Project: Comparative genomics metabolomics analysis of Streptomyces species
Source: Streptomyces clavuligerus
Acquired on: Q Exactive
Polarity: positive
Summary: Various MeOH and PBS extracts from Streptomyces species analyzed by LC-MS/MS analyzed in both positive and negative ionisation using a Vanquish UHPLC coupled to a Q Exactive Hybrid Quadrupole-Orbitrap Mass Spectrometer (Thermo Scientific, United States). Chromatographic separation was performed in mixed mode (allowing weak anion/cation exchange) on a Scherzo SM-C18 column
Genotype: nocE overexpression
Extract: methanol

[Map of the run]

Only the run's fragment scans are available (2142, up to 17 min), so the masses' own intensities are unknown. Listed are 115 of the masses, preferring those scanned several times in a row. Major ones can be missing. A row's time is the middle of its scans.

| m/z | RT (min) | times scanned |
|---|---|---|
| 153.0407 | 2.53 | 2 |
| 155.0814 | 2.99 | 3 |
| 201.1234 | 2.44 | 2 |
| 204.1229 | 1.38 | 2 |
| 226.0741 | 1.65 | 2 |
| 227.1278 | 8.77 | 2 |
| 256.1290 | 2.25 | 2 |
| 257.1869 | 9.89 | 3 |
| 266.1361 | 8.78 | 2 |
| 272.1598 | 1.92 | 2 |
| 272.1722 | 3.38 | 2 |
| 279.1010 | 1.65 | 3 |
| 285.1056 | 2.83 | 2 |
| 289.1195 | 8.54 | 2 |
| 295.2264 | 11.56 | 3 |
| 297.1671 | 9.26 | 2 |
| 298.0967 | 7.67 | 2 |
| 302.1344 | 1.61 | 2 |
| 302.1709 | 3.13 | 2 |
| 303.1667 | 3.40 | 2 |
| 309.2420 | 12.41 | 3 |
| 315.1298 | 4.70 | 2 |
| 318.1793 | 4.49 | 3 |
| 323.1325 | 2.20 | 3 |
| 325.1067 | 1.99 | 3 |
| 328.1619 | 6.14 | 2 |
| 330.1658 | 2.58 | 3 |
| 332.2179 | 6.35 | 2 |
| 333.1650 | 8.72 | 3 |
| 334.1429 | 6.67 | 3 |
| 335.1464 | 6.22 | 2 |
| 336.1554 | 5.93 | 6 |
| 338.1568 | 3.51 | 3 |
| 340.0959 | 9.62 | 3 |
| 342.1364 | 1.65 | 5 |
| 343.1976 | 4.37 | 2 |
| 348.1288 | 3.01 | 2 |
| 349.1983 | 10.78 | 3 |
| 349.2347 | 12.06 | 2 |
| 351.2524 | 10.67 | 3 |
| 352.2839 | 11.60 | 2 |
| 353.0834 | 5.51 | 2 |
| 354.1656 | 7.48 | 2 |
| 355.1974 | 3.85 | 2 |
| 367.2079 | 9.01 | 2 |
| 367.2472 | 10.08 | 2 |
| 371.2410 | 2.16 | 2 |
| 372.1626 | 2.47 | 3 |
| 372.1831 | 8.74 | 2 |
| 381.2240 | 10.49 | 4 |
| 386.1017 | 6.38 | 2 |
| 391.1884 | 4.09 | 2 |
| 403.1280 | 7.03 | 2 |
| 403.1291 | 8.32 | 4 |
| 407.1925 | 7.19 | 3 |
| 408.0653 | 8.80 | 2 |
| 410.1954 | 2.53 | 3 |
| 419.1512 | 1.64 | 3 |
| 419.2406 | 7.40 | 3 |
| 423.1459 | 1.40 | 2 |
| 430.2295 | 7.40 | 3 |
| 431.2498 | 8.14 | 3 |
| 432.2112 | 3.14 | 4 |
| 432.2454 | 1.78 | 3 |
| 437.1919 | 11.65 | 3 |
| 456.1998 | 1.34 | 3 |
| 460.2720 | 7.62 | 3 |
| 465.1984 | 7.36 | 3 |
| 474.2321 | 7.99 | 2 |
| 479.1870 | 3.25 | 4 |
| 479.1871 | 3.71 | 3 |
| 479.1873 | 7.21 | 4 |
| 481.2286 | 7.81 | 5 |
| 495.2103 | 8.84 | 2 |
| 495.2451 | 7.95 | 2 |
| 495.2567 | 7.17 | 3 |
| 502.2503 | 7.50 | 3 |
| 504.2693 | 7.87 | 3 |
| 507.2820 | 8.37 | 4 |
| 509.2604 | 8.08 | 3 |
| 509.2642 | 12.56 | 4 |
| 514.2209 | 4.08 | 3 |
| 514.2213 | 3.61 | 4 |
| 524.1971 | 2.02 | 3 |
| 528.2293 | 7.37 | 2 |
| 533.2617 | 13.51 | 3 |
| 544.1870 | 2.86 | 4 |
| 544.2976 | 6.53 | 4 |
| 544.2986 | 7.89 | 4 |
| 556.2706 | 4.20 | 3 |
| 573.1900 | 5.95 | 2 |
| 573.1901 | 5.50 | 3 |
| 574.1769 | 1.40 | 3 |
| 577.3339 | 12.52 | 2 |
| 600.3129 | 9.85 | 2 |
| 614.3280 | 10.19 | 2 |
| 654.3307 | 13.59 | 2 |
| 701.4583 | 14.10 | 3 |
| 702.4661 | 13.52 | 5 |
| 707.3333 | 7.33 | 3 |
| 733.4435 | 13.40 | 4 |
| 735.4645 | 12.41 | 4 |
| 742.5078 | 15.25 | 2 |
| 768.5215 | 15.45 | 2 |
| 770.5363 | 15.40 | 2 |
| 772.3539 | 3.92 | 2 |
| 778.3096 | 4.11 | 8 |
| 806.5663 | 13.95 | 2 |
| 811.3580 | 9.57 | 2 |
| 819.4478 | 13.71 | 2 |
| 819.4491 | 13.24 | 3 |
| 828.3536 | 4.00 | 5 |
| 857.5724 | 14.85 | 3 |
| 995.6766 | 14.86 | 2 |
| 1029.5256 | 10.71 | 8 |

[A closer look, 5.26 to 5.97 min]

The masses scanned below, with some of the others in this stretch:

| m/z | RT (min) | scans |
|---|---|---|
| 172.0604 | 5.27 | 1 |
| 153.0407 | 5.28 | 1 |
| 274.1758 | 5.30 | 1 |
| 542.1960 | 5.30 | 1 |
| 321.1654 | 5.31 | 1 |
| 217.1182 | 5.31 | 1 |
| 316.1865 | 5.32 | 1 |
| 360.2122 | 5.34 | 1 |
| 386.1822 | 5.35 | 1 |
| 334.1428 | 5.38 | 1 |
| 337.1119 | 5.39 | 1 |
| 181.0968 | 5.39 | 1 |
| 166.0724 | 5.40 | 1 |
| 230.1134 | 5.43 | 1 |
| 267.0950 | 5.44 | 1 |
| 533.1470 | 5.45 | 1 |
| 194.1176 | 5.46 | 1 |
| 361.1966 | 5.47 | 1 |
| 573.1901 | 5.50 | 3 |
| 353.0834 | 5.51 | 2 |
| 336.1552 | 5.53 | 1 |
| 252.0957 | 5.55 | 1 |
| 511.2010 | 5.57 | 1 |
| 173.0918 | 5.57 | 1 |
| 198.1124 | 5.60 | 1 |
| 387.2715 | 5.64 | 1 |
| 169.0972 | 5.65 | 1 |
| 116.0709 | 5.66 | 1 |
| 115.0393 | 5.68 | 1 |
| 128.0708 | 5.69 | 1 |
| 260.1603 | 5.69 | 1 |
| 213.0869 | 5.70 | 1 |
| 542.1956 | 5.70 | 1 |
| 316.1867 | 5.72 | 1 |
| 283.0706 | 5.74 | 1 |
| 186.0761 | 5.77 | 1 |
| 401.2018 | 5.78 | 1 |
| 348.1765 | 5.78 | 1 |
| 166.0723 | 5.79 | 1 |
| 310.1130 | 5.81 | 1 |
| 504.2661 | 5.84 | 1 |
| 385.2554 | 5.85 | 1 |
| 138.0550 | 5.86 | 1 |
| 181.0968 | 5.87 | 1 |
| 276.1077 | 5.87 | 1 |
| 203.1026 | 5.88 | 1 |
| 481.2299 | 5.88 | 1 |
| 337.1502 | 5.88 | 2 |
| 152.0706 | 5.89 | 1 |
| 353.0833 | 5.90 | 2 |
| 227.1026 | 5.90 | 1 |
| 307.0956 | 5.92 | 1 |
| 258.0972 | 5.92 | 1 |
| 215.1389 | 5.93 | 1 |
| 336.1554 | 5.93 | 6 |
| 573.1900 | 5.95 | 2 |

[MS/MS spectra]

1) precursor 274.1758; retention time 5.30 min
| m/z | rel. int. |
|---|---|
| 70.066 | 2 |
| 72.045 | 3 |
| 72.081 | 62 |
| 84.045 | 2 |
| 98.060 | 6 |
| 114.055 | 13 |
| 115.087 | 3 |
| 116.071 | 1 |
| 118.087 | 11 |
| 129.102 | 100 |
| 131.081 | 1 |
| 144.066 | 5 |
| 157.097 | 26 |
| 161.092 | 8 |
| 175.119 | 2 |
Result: Likely formula C12H23N3O4 ([M+H]+, ion C12H24N3O4+). A better scan would help confirm this.
Structure candidates for C12H23N3O4 [M+H]+, most likely first:
  Gly-Val-Val, CC(C)C(NC(=O)C(NC(=O)CN)C(C)C)C(=O)O, p=37%
  Val-Gly-Val, CC(C)C(N)C(=O)NCC(=O)NC(C(=O)O)C(C)C, p=4%
  something else, p=59%

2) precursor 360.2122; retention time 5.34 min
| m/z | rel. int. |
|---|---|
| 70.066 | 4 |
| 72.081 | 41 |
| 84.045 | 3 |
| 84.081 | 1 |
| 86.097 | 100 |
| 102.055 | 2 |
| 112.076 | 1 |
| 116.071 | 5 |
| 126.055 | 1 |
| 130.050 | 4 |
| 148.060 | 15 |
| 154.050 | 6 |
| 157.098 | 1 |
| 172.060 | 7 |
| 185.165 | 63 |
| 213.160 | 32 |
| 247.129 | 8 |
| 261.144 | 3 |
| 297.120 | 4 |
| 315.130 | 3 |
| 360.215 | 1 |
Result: Tentatively Ile-Val-Glu, CCC(C)C(N)C(=O)NC(C(=O)NC(CCC(=O)O)C(=O)O)C(C)C or a related isomer (C16H29N3O6, [M+H]+). Class: Polypeptides.
Structure candidates for C16H29N3O6 [M+H]+, most likely first:
  Ile-Val-Glu, CCC(C)C(N)C(=O)NC(C(=O)NC(CCC(=O)O)C(=O)O)C(C)C, p=30%
  Leu-Val-Glu, CC(C)CC(N)C(=O)NC(C(=O)NC(CCC(=O)O)C(=O)O)C(C)C, p=6%
  Val-Ile-Glu, CCC(C)C(NC(=O)C(N)C(C)C)C(=O)NC(CCC(=O)O)C(=O)O, p=4%
  something else, p=60%

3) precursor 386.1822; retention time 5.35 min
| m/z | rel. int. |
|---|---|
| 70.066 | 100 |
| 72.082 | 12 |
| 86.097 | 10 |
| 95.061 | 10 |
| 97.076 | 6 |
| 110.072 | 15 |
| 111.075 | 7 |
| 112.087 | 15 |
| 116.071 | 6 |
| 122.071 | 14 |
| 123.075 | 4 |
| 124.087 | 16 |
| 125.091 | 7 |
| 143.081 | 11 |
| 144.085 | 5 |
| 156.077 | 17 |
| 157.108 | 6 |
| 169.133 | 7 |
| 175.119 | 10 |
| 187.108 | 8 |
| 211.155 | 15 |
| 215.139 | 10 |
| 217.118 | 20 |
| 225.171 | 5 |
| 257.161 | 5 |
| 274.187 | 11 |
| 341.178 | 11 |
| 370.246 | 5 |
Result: Tentative composition C19H24N5O4+. A better scan would help confirm this.

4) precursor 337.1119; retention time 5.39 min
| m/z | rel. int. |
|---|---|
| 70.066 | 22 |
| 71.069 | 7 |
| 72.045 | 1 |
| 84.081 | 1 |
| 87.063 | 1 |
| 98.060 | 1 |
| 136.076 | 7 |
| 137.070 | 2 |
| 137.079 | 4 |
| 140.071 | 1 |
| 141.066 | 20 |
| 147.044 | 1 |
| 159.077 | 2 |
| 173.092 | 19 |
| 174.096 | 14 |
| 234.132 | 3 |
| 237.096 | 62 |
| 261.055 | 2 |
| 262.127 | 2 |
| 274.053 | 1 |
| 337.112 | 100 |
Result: Tentative composition C12H18N4NaO6+. Another ion of the same compound would help confirm this.

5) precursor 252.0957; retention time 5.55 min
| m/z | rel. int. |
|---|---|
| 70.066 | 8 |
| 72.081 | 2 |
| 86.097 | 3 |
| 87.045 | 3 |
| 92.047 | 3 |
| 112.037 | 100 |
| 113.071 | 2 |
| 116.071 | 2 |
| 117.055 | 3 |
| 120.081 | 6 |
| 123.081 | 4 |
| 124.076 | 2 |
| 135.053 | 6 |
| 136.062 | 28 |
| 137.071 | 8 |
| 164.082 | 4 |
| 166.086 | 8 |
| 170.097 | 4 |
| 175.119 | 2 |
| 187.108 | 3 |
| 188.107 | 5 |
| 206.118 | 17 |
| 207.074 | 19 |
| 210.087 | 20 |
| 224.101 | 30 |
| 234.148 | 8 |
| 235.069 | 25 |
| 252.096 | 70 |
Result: Tentative composition C9H15N3NaO4+. Another ion of the same compound would help confirm this.

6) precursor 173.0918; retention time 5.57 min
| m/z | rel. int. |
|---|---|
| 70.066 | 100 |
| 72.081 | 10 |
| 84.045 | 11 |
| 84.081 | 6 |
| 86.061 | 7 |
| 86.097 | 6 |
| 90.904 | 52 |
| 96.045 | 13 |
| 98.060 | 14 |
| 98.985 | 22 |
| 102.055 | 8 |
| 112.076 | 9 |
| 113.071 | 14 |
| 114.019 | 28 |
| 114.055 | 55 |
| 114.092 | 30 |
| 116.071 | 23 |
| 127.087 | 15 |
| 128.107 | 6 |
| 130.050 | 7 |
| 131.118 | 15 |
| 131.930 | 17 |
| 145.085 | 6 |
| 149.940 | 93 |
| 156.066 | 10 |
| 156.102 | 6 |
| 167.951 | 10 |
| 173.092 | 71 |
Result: Likely formula C7H12N2O3 ([M+H]+, ion C7H13N2O3+).

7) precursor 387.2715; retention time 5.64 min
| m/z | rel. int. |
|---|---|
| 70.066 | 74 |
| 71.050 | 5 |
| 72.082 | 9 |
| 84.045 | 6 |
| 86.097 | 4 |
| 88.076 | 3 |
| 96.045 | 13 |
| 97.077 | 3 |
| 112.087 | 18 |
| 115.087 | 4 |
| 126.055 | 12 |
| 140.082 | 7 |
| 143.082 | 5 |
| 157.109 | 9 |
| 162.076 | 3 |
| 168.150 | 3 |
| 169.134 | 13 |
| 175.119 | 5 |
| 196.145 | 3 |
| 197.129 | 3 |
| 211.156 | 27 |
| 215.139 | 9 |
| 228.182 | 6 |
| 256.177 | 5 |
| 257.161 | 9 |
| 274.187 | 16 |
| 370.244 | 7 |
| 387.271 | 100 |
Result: Tentatively Arg-Val-Ile, CCC(C)C(NC(=O)C(NC(=O)C(N)CCCN=C(N)N)C(C)C)C(=O)O or a related isomer (C17H34N6O4, [M+H]+). Class: Polypeptides.
Structure candidates for C17H34N6O4 [M+H]+, most likely first:
  Arg-Val-Ile, CCC(C)C(NC(=O)C(NC(=O)C(N)CCCN=C(N)N)C(C)C)C(=O)O, p=17%
  Arg-Val-Leu, CC(C)CC(NC(=O)C(NC(=O)C(N)CCCN=C(N)N)C(C)C)C(=O)O, p=5%
  something else, p=78%

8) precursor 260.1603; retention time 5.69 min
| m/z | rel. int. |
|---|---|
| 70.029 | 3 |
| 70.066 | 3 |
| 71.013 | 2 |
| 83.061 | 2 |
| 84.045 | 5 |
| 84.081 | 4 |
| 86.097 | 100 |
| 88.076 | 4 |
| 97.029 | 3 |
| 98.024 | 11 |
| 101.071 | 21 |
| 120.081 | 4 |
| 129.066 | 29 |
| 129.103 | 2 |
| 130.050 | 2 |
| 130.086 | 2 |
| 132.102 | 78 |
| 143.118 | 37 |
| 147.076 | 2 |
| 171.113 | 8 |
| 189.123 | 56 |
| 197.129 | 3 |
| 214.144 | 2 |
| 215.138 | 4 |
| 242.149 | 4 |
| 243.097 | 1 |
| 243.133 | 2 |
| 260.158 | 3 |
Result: Likely formula C11H21N3O4 ([M+H]+, ion C11H22N3O4+). Class: Polypeptides.
Structure candidates for C11H21N3O4 [M+H]+, most likely first:
  Ala-Gly-Leu, CC(C)CC(NC(=O)CNC(=O)C(C)N)C(=O)O, p=45%
  Ala-Gly-Ile, CCC(C)C(NC(=O)CNC(=O)C(C)N)C(=O)O, p=7%
  something else, p=48%

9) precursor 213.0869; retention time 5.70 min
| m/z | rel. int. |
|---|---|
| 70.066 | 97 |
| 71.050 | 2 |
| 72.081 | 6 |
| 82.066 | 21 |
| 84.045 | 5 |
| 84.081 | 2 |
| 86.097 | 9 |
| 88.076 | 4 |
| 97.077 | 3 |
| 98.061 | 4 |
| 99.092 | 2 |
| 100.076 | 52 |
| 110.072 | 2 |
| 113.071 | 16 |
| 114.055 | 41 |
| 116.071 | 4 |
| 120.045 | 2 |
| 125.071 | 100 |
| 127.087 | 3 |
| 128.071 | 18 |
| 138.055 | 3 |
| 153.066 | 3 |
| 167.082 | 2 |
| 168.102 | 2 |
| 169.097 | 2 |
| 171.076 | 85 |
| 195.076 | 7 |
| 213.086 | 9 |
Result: Likely formula C9H12N2O4 ([M+H]+, ion C9H13N2O4+). Class: Carboxylic acids and derivatives.

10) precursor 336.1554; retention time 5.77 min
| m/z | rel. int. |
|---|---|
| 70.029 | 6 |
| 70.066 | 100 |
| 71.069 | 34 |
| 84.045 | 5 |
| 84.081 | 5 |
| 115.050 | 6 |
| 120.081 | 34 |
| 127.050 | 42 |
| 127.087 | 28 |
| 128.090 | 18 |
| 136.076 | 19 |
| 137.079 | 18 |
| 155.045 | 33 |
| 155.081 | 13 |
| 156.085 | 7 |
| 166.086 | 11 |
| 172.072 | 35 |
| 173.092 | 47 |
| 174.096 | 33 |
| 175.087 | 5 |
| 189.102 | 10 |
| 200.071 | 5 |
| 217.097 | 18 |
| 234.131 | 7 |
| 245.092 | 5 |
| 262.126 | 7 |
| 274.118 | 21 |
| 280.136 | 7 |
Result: Likely formula C16H21N3O5 ([M+H]+, ion C16H22N3O5+).

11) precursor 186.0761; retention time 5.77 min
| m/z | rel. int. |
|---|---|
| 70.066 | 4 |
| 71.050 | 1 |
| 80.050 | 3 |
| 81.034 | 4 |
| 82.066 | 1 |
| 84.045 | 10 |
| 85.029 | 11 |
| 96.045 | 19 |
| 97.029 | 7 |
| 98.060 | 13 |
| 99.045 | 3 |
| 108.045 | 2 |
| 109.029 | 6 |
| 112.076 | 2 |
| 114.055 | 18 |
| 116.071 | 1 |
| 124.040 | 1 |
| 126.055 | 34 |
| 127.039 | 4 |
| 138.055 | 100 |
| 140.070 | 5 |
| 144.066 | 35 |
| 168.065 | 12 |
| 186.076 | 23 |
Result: The ion is C8H12NO4+. Class: Organooxygen compounds.

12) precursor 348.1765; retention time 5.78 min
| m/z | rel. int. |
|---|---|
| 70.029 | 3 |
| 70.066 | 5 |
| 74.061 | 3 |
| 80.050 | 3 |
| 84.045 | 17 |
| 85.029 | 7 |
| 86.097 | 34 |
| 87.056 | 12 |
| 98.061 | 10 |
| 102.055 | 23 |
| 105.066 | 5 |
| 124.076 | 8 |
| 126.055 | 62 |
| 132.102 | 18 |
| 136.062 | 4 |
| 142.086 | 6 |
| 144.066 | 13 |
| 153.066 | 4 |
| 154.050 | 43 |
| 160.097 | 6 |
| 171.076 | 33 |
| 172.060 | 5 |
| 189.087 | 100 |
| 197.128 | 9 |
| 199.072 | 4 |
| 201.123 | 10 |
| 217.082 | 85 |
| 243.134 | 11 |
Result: Likely formula C14H25N3O7 ([M+H]+, ion C14H26N3O7+).
Structure candidates for C14H25N3O7 [M+H]+, most likely first:
  Ser-Glu-Leu, CC(C)CC(NC(=O)C(CCC(=O)O)NC(=O)C(N)CO)C(=O)O, p=24%
  Ser-Glu-Ile, CCC(C)C(NC(=O)C(CCC(=O)O)NC(=O)C(N)CO)C(=O)O, p=7%
  something else, p=69%

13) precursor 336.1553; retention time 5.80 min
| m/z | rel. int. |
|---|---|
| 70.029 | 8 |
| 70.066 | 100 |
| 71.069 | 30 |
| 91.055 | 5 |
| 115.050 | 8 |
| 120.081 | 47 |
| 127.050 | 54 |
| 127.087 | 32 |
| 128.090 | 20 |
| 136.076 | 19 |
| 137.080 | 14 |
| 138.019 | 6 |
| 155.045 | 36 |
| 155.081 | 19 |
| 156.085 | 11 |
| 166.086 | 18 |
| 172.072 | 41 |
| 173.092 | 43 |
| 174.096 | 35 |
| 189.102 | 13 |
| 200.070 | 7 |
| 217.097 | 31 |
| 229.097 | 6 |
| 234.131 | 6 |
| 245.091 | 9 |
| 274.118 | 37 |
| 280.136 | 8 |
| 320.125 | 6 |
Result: Likely formula C16H21N3O5 ([M+H]+, ion C16H22N3O5+).

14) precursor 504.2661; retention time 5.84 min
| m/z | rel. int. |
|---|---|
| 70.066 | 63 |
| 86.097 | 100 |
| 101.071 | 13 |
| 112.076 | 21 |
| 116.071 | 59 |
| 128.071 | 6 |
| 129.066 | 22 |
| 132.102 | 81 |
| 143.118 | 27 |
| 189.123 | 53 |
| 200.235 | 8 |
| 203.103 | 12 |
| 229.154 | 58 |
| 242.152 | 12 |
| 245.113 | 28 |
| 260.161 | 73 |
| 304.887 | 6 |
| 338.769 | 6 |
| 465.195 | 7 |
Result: Tentative composition C21H38N5O9+.

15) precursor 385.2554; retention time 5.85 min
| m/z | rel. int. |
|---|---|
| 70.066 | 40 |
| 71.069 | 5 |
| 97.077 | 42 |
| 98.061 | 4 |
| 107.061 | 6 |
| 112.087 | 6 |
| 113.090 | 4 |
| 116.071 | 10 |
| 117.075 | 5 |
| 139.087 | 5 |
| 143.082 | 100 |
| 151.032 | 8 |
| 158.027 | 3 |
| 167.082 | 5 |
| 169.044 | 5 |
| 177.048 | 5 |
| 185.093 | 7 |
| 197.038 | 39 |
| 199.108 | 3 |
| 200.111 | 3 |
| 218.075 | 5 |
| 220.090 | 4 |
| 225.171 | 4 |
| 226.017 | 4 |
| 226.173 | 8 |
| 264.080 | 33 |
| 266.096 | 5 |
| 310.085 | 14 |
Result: Ranked ion formulas (unconfirmed): C17H33N6O4+, score 0.19. Low-mass fragments fit 143.082 C6H11N2O2+, 116.071 C5H10NO2+, 112.087 C5H10N3+, 97.077 C5H9N2+, 70.066 C4H8N+.

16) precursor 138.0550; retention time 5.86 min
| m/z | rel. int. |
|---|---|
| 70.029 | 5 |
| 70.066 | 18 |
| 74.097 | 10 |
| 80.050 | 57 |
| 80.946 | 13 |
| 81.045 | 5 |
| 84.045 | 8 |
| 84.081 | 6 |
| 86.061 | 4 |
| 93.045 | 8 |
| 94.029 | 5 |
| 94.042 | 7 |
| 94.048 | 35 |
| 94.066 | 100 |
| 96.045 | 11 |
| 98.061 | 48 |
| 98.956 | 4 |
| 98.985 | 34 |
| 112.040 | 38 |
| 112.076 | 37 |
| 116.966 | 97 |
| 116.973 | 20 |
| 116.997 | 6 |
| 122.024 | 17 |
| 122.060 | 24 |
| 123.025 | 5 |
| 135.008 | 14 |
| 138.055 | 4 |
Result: The ion is C7H8NO2+.

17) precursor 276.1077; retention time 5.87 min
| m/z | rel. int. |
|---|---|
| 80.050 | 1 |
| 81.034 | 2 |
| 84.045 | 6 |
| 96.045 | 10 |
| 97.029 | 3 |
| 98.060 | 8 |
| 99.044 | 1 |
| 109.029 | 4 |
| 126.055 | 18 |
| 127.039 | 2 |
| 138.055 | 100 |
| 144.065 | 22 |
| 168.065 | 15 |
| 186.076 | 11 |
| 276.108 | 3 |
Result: The ion is C11H18NO7+. Class: Organooxygen compounds.

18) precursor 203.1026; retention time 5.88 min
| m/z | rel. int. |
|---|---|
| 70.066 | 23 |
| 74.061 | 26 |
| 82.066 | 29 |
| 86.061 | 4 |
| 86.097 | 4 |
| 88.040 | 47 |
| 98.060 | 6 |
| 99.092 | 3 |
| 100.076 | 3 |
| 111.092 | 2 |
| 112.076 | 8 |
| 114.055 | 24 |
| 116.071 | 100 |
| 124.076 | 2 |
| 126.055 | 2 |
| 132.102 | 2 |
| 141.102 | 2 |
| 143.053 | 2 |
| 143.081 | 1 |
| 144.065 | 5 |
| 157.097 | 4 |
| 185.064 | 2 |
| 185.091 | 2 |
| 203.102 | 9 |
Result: The ion is C8H15N2O4+.

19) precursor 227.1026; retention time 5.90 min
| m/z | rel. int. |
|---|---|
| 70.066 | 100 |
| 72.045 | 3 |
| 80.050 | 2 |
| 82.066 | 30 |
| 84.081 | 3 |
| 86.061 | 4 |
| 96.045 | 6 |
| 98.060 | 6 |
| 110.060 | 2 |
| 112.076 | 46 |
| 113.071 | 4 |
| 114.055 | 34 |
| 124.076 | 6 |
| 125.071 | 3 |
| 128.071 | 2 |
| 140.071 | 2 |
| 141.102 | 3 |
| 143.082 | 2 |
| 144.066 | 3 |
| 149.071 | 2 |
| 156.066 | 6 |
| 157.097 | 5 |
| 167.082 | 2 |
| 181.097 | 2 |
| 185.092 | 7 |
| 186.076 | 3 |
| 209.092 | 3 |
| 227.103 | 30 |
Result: The ion is C10H15N2O4+. Class: Carboxylic acids and derivatives.

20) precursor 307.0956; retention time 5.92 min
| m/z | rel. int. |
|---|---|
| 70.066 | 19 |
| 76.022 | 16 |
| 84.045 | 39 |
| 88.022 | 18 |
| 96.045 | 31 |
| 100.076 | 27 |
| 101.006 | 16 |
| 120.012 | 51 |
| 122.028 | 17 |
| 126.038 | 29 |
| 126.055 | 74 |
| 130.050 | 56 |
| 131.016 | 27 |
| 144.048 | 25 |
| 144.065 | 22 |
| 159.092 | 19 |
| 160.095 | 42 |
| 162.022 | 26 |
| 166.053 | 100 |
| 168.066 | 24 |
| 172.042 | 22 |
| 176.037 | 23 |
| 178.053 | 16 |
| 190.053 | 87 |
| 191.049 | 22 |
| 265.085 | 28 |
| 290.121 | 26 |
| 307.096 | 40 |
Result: Likely formula C11H18N2O6S ([M+H]+, ion C11H19N2O6S+).

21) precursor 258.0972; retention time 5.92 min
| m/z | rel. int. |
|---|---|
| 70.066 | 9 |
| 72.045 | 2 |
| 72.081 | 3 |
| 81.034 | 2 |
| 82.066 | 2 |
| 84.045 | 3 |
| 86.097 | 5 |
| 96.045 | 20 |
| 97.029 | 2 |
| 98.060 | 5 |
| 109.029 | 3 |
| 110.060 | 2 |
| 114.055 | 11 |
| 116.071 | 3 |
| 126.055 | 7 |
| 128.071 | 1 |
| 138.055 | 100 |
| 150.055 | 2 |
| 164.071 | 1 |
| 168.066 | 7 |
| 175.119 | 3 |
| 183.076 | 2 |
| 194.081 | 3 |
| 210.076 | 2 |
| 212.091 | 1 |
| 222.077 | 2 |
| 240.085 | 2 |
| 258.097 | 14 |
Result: The ion is C11H16NO6+.
Structure candidates for C11H17NO7 [M+H-H2O]+, most likely first:
  C=CC(=O)N(C(C)=O)C1C(O)OC(CO)C(O)C1O, p=25%
  CC(O)=NC1C2OCC(O2)C(O)C1OC(C)C(=O)O, p=3%
  something else, p=72%

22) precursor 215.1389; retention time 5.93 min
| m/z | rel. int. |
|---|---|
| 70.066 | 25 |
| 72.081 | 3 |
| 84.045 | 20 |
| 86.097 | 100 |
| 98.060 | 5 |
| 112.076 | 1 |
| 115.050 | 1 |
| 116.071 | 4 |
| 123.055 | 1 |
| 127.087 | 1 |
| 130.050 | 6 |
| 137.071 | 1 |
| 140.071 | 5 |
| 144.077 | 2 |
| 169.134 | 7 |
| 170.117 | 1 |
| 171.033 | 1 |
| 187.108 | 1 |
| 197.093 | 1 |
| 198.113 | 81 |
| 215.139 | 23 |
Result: Likely formula C10H18N2O3 ([M+H]+, ion C10H19N2O3+). Class: Carboxylic acids and derivatives.
Structure candidates for C10H18N2O3 [M+H]+, most likely first:
  2-amino-5-oxo-5-piperidin-1-ylpentanoic acid, NC(CCC(=O)N1CCCCC1)C(=O)O (in silico), p=13%
  something else, p=87%

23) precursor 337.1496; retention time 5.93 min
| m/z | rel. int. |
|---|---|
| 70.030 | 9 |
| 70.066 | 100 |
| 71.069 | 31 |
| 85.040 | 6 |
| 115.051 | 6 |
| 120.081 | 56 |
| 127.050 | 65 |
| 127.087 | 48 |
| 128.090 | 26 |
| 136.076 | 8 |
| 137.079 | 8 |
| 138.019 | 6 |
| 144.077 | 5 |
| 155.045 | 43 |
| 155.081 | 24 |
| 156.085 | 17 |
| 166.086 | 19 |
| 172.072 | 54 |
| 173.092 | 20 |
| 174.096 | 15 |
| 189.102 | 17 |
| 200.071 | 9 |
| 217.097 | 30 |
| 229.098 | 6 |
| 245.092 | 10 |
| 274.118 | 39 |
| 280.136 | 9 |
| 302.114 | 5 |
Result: Tentatively Gly-Asn-Phe, NCC(=O)NC(CC(N)=O)C(=O)NC(Cc1ccccc1)C(=O)O or a related isomer (C15H20N4O5, [M+H]+).

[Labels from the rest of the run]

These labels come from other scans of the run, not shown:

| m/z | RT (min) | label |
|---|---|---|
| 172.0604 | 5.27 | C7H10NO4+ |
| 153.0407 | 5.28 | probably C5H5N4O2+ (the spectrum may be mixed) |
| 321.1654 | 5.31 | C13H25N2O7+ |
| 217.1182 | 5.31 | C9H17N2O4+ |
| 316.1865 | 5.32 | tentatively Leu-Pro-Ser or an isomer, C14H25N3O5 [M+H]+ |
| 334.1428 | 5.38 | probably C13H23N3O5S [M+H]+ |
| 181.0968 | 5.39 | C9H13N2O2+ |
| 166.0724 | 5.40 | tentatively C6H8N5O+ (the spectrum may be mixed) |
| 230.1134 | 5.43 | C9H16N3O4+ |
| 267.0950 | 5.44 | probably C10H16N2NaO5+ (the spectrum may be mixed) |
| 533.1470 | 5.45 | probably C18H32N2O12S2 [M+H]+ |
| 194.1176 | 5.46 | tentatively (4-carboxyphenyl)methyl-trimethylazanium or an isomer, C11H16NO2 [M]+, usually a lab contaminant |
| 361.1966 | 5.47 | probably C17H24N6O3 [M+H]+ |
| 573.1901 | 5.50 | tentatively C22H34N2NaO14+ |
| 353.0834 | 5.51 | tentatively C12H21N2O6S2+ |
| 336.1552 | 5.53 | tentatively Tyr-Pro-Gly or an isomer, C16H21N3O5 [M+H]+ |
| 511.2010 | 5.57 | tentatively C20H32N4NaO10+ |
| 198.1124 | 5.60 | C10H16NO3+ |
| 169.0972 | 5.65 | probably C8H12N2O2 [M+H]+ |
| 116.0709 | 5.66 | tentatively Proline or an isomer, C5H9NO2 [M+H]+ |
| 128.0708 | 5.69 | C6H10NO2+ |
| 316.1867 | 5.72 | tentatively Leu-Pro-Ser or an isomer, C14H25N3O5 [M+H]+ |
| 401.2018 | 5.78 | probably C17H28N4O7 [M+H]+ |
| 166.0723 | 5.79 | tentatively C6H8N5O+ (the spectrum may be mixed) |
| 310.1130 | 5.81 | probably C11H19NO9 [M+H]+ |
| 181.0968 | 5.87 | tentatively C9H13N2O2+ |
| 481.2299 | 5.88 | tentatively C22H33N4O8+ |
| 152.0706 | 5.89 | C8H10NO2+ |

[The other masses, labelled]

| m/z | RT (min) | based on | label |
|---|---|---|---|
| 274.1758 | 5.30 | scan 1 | probably C12H23N3O4 [M+H]+ |
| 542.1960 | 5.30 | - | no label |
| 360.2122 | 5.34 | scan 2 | tentatively Ile-Val-Glu or an isomer, C16H29N3O6 [M+H]+ |
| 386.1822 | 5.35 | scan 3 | tentatively C19H24N5O4+ |
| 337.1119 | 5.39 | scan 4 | tentatively C12H18N4NaO6+ |
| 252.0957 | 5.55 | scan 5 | tentatively C9H15N3NaO4+ |
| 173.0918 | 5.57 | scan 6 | probably C7H12N2O3 [M+H]+ |
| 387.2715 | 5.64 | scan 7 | tentatively Arg-Val-Ile or an isomer, C17H34N6O4 [M+H]+ |
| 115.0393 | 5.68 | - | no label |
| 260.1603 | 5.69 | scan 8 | probably C11H21N3O4 [M+H]+ |
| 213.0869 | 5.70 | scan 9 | probably C9H12N2O4 [M+H]+ |
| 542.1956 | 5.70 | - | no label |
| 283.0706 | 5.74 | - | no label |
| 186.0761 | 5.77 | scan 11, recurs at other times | C8H12NO4+ (perhaps background, or a peak's tail) |
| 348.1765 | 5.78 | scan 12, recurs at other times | probably C14H25N3O7 [M+H]+ (perhaps background, or a peak's tail) |
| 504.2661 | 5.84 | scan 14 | tentatively C21H38N5O9+ |
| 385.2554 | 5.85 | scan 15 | no label |
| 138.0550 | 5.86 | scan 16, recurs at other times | C7H8NO2+ (perhaps background, or a peak's tail) |
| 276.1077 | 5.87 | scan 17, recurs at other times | C11H18NO7+ (perhaps background, or a peak's tail) |
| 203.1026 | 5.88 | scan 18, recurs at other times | C8H15N2O4+ (perhaps background, or a peak's tail) |
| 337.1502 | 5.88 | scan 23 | tentatively Gly-Asn-Phe or an isomer, C15H20N4O5 [M+H]+ |
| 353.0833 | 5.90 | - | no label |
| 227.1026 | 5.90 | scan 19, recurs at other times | C10H15N2O4+ (perhaps background, or a peak's tail) |
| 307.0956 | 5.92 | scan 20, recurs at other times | probably C11H18N2O6S [M+H]+ (perhaps background, or a peak's tail) |
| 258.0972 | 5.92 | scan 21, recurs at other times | C11H16NO6+ (perhaps background, or a peak's tail) |
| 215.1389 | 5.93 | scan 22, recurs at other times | probably C10H18N2O3 [M+H]+ (perhaps background, or a peak's tail) |
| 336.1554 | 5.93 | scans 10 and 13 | probably C16H21N3O5 [M+H]+ |
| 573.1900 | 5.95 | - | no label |